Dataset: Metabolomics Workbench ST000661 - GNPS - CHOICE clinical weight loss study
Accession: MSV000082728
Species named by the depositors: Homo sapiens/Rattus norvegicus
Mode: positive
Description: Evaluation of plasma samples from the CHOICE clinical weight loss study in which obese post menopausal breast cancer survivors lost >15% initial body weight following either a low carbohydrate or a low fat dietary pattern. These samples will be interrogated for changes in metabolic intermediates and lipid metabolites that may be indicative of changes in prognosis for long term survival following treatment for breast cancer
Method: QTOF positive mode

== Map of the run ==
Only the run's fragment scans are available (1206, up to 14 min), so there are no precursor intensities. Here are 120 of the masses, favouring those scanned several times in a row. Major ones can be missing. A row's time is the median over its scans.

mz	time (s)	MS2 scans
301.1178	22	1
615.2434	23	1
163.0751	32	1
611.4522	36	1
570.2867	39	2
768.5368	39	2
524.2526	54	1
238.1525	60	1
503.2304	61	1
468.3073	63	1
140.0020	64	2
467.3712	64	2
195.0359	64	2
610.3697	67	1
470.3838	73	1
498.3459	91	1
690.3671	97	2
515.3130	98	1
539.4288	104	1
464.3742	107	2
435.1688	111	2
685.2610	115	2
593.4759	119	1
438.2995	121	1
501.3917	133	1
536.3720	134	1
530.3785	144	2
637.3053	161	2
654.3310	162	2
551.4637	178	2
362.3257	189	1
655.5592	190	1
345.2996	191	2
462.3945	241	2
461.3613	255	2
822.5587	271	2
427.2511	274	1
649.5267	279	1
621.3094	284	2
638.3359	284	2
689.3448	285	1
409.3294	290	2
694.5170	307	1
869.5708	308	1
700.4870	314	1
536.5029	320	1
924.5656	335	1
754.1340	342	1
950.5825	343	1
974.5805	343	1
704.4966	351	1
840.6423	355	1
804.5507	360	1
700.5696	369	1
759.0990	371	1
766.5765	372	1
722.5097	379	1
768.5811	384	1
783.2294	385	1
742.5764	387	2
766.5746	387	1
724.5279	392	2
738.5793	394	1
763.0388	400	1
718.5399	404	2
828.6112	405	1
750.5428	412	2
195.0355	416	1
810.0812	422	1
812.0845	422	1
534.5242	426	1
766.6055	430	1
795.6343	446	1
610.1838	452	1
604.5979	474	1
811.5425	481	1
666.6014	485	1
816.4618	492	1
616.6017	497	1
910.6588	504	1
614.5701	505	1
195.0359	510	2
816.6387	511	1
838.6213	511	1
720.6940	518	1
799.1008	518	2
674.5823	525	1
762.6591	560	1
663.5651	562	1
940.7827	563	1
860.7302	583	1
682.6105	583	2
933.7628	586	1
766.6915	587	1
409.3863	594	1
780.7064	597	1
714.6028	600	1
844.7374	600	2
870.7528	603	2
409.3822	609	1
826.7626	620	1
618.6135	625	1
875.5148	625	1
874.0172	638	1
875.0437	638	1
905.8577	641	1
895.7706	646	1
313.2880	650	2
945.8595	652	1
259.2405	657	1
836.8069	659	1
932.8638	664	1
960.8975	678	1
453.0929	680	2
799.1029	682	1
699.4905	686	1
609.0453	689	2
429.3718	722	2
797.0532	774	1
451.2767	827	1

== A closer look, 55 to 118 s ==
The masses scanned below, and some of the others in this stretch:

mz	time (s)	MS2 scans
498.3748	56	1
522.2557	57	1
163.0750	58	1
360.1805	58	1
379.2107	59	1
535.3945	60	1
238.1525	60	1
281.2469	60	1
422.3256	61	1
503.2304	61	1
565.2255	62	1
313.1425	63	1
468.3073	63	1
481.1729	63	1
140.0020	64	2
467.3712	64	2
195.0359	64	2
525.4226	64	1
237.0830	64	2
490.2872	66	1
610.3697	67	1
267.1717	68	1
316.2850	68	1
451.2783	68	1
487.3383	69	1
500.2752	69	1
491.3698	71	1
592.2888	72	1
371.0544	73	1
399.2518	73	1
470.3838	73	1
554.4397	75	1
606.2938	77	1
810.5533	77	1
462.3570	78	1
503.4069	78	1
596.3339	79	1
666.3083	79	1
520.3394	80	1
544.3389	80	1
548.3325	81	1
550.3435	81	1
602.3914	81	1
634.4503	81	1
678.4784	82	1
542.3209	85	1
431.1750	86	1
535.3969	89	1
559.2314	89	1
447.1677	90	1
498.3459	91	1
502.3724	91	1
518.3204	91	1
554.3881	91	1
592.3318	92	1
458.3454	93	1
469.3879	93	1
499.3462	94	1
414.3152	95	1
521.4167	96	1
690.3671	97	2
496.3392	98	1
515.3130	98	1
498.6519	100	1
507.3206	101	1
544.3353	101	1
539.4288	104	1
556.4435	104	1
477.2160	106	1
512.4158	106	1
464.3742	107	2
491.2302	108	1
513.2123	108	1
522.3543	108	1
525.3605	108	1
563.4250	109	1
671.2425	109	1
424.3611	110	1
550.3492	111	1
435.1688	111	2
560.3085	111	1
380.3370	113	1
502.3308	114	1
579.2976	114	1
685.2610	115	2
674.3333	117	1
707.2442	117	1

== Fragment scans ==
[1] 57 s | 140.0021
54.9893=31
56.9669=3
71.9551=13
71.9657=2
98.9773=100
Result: Reads as inorganic or metal-containing ion. Confidence 0.80.

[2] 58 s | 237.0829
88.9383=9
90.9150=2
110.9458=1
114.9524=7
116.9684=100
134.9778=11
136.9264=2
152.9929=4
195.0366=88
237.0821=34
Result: Reads as inorganic or metal-containing ion. Confidence 0.93.

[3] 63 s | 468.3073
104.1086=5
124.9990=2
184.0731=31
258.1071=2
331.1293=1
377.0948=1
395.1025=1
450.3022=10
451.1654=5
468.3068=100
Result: Fragments are those of a lysophosphatidylcholine. Mass fits LPC 14:0, C22H46NO7P, as [M+H]+.
Peaks:
  184.0731: C5H15NO4P+
  468.3068: precursor

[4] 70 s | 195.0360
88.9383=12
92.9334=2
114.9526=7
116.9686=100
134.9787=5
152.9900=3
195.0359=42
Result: Reads as inorganic or metal-containing ion. Confidence 0.80.

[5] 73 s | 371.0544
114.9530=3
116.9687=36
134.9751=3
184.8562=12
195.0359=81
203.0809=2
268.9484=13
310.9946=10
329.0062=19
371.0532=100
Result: Reads as metal adduct ion. Confidence 0.78.

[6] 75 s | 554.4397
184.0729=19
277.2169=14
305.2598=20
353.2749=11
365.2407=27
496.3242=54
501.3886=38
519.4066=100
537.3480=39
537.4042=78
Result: Ion formula probably C32H60NO6+.

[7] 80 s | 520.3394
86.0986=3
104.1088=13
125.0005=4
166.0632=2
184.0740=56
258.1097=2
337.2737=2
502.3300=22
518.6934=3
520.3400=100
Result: [M+H]+ of LPC 18:2, C26H50NO7P (rule-based lipid annotation).
Peaks:
  125.0005: C2H6O4P+
  184.0740: C5H15NO4P+
  337.2737: C21H37O3+
  502.3300: C26H49NO6P+
  520.3400: precursor

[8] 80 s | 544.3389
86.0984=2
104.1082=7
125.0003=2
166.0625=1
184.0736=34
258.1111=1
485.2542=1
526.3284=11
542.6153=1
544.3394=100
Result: Fragments are those of a lysophosphatidylcholine. Mass fits LPC 20:4, C28H50NO7P, as [M+H]+. The chain is known only by its carbons and double bonds.
Peaks:
  104.1082: C5H14NO+
  125.0003: C2H6O4P+
  184.0736: C5H15NO4P+
  526.3284: C28H49NO6P+
  544.3394: precursor

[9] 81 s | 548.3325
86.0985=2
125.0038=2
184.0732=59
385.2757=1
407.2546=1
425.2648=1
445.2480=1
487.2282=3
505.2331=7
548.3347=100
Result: Ion formula probably C27H51NO8P+. Confidence 0.82.
Peaks:
  184.0732: C5H15NO4P+
  548.3347: precursor

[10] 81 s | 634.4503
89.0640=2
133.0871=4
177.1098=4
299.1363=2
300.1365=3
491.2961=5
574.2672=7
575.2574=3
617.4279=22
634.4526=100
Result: [M+NH4]+ of C33H60O10; best candidate, uncertain: Nonoxynol-9, CCCCCCCCCc1ccc(OCCOCCOCCOCCOCCOCCOCCOCCOCCO)cc1. Confidence 0.58. Class: Phenol ethers. This scan alone may not settle the call.
Chance of each structure for C33H60O10 [M+NH4]+:
  58% Nonoxynol-9, CCCCCCCCCc1ccc(OCCOCCOCCOCCOCCOCCOCCOCCOCCO)cc1
  6% CCC(C)CCC(CC)c1ccc(OCCOCCOCCOCCOCCOCCOCCOCCOCCO)cc1
  5% CCC(C)CC(C)(CC)c1ccc(OCCOCCOCCOCCOCCOCCOCCOCCOCCO)cc1
  3% CCCCCCC(C)(C)c1ccc(OCCOCCOCCOCCOCCOCCOCCOCCOCCO)cc1
  28% something else
Peaks:
  133.0871: C6H13O3+
  299.1363: C11H23O9+
  300.1365: C18H20O4+•
  617.4279: C33H61O10+
  634.4526: precursor

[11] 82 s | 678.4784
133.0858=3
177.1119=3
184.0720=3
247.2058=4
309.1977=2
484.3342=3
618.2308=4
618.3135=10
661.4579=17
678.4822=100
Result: [M+NH4]+ of C35H64O11; a weak lead is CCCCCCCCCc1ccc(OCCOCCOCCOCCOCCOCCOCCOCCOCCOCCO)cc1 or something close to it. Confidence 0.52.
Chance of each structure for C35H64O11 [M+NH4]+:
  39% CCCCCCCCCc1ccc(OCCOCCOCCOCCOCCOCCOCCOCCOCCOCCO)cc1
  7% CCCCCCC(C)(C)c1ccc(OCCOCCOCCOCCOCCOCCOCCOCCOCCOCCO)cc1
  6% CC(C)CCCCCCc1ccc(OCCOCCOCCOCCOCCOCCOCCOCCOCCOCCO)cc1
  5% CC(C)C(C)CC(C)(C)c1ccc(OCCOCCOCCOCCOCCOCCOCCOCCOCCOCCO)cc1
  5% CCC(C)CCC(CC)c1ccc(OCCOCCOCCOCCOCCOCCOCCOCCOCCOCCO)cc1
  38% something else
Peaks:
  133.0858: C6H13O3+
  177.1119: C8H17O4+
  247.2058: C17H27O+
  661.4579: C35H65O11+
  678.4822: precursor

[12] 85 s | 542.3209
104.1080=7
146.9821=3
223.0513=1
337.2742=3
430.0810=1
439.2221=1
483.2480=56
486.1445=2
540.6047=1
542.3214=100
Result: Appears at about the same time as scan 7, and together they fit one molecule, C26H50NO7P, as [M+H]+ there and [M+Na]+ here. So this ion is probably C26H50NNaO7P+.
Peaks:
  104.1080: C5H14NO+
  146.9821: C2H5NaO4P+
  483.2480: C23H41NaO7P+
  542.3214: precursor

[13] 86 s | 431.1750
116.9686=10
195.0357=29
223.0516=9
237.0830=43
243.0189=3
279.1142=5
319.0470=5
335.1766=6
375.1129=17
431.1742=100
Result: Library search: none. Formula: undetermined. Neutral losses: C4H8 to 375.1129.

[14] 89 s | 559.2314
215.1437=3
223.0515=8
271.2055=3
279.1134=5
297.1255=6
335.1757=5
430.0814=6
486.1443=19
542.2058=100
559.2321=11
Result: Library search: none. Formula candidates: C25H39N2O10S+, score 0.21; C32H32N4NaO4+, score 0.16; C28H36ClN4O6+, score 0.10. Neutral losses: NH3 to 542.2058.

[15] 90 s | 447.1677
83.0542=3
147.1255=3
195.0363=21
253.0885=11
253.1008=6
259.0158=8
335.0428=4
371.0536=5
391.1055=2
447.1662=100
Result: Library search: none. Formula: undetermined. Neutral losses: C4H8 to 391.1055.

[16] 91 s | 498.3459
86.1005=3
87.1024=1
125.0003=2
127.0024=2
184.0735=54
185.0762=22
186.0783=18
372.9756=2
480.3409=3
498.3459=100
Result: Composition C24H51NO7P+; not identified further. Confidence 0.91. Class: Glycerophospholipids. What was isolated is the M+2 isotope of that ion.

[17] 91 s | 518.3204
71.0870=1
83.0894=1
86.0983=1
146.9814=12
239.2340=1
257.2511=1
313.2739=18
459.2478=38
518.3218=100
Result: Tentatively the lipid LPC 16:0 (C24H50NO7P, [M+Na]+). Confidence 0.64.
Peaks:
  146.9814: C2H5NaO4P+
  313.2739: C19H37O3+
  459.2478: C21H41NaO7P+
  518.3218: precursor

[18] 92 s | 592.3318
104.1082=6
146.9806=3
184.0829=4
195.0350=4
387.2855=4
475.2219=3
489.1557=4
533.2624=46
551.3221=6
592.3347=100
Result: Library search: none. Formula: undetermined. Neutral losses: C3H9N to 533.2624. Fragments with one fitting formula: 104.1082 C5H14NO+.

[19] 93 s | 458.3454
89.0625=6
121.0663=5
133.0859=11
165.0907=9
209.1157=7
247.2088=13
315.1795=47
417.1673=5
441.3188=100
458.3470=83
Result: Ion formula probably C25H48NO6+. This scan alone may not settle the call.

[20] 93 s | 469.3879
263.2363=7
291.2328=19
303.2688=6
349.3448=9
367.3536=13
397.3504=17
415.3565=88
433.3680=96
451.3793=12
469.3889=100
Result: Likely formula C28H52O5 ([M+H]+, ion C28H53O5+). Confidence 0.86.
Peaks:
  263.2363: C18H31O+
  415.3565: C28H47O2+
  433.3680: C28H49O3+
  451.3793: C28H51O4+
  469.3889: precursor

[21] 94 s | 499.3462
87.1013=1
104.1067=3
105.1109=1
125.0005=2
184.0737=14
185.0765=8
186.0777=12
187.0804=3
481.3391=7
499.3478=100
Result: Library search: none. Formula: undetermined. Neutral losses: H2O to 481.3391. Fragments with one fitting formula: 104.1067 C5H14NO+. Often a marker: 104.1067 (choline); isomers are possible.

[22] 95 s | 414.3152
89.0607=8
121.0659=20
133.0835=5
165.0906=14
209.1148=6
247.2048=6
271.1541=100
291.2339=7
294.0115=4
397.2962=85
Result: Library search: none. Formula: undetermined. Fragments with one fitting formula: 121.0659 C8H9O+, 89.0607 C4H9O2+.

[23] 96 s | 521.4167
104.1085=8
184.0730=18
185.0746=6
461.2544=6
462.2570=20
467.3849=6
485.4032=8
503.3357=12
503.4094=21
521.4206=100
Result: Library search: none. Formula: undetermined. Neutral losses: H2O to 503.4094.

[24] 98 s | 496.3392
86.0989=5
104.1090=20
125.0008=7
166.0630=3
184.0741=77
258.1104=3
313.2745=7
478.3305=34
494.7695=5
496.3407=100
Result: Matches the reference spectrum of LPC 16:0: C24H50NO7P, ion [M+H]+. (lysophosphatidylcholine).
Peaks:
  125.0008: C2H6O4P+
  166.0630: C5H13NO3P+
  184.0741: C5H15NO4P+
  258.1104: C8H21NO6P+
  313.2745: C19H37O3+
  478.3305: C24H49NO6P+
  496.3407: precursor

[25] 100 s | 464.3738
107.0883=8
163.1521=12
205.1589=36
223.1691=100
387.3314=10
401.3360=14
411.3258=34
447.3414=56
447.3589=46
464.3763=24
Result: Likely formula C28H46O4 ([M+NH4]+, ion C28H50NO4+). This scan alone may not settle the call. Confidence 0.73.
Peaks:
  205.1589: C14H21O+
  223.1691: C14H23O2+
  411.3258: C28H43O2+
  464.3763: precursor

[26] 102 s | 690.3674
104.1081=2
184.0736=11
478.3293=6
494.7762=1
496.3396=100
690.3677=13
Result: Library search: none. Formula candidates: C33H56NO14+, score 0.24.

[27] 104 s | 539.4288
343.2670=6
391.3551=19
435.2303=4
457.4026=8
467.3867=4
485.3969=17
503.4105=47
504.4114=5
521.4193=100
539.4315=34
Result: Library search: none. Formula: undetermined. Neutral losses: H2O to 521.4193, 2 H2O to 503.4105.

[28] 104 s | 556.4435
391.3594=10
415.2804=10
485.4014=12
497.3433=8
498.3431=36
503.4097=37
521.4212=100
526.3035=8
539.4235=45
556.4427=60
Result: Ion formula probably C28H62NO9+. This scan alone may not settle the call. Some main peaks are unassigned, so the spectrum may be mixed.

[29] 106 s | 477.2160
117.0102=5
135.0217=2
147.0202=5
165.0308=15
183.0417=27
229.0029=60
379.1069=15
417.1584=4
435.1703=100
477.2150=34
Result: Ion formula probably C22H39O7P2+. Confidence 0.74. Class: Benzene and substituted derivatives.
Peaks:
  147.0202: C5H8O3P+
  165.0308: C5H10O4P+
  229.0029: C5H11O6P2+
  379.1069: C15H25O7P2+
  417.1584: C19H31O6P2+
  435.1703: C19H33O7P2+
  477.2150: precursor

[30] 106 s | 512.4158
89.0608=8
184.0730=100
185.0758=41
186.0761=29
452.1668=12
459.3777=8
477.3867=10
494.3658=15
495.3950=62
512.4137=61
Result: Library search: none. Formula: undetermined. Fragments with one fitting formula: 89.0608 C4H9O2+.

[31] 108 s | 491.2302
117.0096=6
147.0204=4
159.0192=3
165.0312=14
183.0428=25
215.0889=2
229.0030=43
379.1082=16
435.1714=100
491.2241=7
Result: Ion formula probably C23H41O7P2+. Confidence 0.59. Class: Benzene and substituted derivatives.
Peaks:
  147.0204: C5H8O3P+
  165.0312: C5H10O4P+
  229.0030: C5H11O6P2+
  379.1082: C15H25O7P2+
  435.1714: C19H33O7P2+

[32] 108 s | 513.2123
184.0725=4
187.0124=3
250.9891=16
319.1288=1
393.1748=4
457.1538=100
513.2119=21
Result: Ion formula probably C28H33O9+. This scan alone may not settle the call.

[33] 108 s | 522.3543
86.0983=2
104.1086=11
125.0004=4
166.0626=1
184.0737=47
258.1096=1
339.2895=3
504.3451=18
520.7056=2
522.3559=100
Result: Fragments are those of a lysophosphatidylcholine. Mass fits LPC 18:1, C26H52NO7P, as [M+H]+.
Peaks:
  125.0004: C2H6O4P+
  184.0737: C5H15NO4P+
  339.2895: C21H39O3+
  504.3451: C26H51NO6P+
  522.3559: precursor

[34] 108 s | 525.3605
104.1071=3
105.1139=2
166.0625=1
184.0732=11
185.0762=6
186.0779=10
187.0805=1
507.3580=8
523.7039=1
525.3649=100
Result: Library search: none. Formula: undetermined. Fragments with one fitting formula: 105.1139 C3H13N4+, 104.1071 C5H14NO+. Often a marker: 104.1071 (choline); isomers are possible.

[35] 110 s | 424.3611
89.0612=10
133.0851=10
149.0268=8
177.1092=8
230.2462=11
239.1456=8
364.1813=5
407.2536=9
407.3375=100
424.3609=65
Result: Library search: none. Formula candidates: C26H50NOS+, score 0.11. Neutral losses: NH3 to 407.3375.

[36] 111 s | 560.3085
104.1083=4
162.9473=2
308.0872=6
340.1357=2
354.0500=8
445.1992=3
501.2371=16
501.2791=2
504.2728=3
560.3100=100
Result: Appears at about the same time as scan 33, and together they fit one molecule, C26H52NO7P, as [M+H]+ there and [M+K]+ here. The ion is then C26H52KNO7P+.

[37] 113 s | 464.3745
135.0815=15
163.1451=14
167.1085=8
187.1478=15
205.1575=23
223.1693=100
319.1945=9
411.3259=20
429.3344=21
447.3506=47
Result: Composition C28H50NO4+; not identified further. This scan alone may not settle the call. Confidence 0.92.
Peaks:
  135.0815: C9H11O+
  187.1478: C14H19+
  223.1693: C14H23O2+
  411.3259: C28H43O2+
  447.3506: C28H47O4+

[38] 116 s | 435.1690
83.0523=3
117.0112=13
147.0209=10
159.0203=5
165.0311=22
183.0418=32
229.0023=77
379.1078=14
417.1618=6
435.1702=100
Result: Likely formula C19H32O7P2 ([M+H]+, ion C19H33O7P2+). Confidence 0.81.
Chance of each structure for C19H32O7P2 [M+H]+:
  18% CC(C)(C)c1ccc(OP2OCC(CO)(COP(O)O)CO2)c(C(C)(C)C)c1 (in silico)
  82% something else
Peaks:
  147.0209: C5H8O3P+
  159.0203: C6H8O3P+
  165.0311: C5H10O4P+
  229.0023: C5H11O6P2+
  379.1078: C15H25O7P2+
  417.1618: C19H31O6P2+
  435.1702: precursor

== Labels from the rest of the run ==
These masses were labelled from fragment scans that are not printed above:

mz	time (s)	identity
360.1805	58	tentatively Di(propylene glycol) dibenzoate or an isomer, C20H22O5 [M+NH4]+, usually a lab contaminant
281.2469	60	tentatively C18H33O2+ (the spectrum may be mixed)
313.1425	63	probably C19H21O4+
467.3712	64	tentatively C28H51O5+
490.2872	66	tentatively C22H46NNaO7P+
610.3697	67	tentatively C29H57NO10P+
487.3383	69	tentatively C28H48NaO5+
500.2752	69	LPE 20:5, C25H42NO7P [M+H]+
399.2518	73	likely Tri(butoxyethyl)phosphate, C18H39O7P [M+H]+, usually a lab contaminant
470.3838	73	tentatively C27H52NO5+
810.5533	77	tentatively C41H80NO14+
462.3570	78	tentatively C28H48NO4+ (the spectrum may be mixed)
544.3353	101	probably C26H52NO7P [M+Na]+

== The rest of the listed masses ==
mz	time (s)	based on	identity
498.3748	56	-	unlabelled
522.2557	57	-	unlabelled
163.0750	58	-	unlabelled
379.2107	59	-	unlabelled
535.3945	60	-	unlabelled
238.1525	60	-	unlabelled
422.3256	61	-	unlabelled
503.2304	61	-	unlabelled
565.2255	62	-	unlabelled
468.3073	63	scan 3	LPC 14:0, C22H46NO7P [M+H]+
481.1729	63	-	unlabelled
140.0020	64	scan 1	probably an inorganic or metal-containing ion
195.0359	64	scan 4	probably an inorganic or metal-containing ion
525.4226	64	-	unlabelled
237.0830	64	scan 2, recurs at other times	probably an inorganic or metal-containing ion (perhaps background, or a peak's tail)
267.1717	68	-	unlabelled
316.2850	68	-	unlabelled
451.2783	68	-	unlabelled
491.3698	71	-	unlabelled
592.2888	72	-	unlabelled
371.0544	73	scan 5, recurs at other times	probably a metal adduct ion (perhaps background, or a peak's tail)
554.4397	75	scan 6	tentatively C32H60NO6+
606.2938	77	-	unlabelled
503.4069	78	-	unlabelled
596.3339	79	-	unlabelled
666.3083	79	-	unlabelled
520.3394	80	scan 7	LPC 18:2, C26H50NO7P [M+H]+
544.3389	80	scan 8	LPC 20:4, C28H50NO7P [M+H]+
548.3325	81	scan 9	tentatively C27H51NO8P+
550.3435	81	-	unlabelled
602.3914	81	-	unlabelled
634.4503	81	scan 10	tentatively Nonoxynol-9, C33H60O10 [M+NH4]+, usually a lab contaminant
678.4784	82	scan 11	tentatively CCCCCCCCCc1ccc(OCCOCCOCCOCCOCCOCCOCCOCCOCCOCCO)cc1 or an isomer, C35H64O11 [M+NH4]+, usually a lab contaminant
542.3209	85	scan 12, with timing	probably [M+Na]+ of the molecule that gives 520.3394 (LPC 18:2)
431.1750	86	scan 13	unlabelled
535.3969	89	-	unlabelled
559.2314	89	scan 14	unlabelled
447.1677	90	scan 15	unlabelled
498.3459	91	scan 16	perhaps an isotope peak of C24H51NO7P+
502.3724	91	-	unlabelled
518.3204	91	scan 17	tentatively LPC 16:0, C24H50NO7P [M+Na]+
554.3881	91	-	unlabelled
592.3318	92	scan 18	unlabelled
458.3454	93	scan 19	tentatively C25H48NO6+
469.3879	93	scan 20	probably C28H52O5 [M+H]+
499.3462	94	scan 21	unlabelled
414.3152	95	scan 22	unlabelled
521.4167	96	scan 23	unlabelled
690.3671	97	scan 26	unlabelled
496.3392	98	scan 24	putatively LPC 16:0, C24H50NO7P [M+H]+
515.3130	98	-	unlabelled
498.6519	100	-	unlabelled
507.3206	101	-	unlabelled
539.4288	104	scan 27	unlabelled
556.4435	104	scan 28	tentatively C28H62NO9+ (the spectrum may be mixed)
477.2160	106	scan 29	tentatively C22H39O7P2+
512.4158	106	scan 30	unlabelled
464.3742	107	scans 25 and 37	probably C28H46O4 [M+NH4]+
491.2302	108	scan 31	tentatively C23H41O7P2+
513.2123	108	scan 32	tentatively C28H33O9+
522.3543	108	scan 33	LPC 18:1, C26H52NO7P [M+H]+
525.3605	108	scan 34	unlabelled
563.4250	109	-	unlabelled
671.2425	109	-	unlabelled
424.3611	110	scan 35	unlabelled
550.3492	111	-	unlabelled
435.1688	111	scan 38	probably C19H32O7P2 [M+H]+
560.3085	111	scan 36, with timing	probably [M+K]+ of the molecule that gives 522.3543 (LPC 18:1)
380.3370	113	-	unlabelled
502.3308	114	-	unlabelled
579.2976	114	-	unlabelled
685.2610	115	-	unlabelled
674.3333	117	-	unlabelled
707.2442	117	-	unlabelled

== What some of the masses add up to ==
- At 80 s, 2 masses probably come from one molecule, LPC 18:2 (C26H50NO7P): 520.3394 [M+H]+ and 542.3209 [M+Na]+.
- At 108 s, 2 masses probably come from one molecule, LPC 18:1 (C26H52NO7P): 522.3543 [M+H]+ and 560.3085 [M+K]+.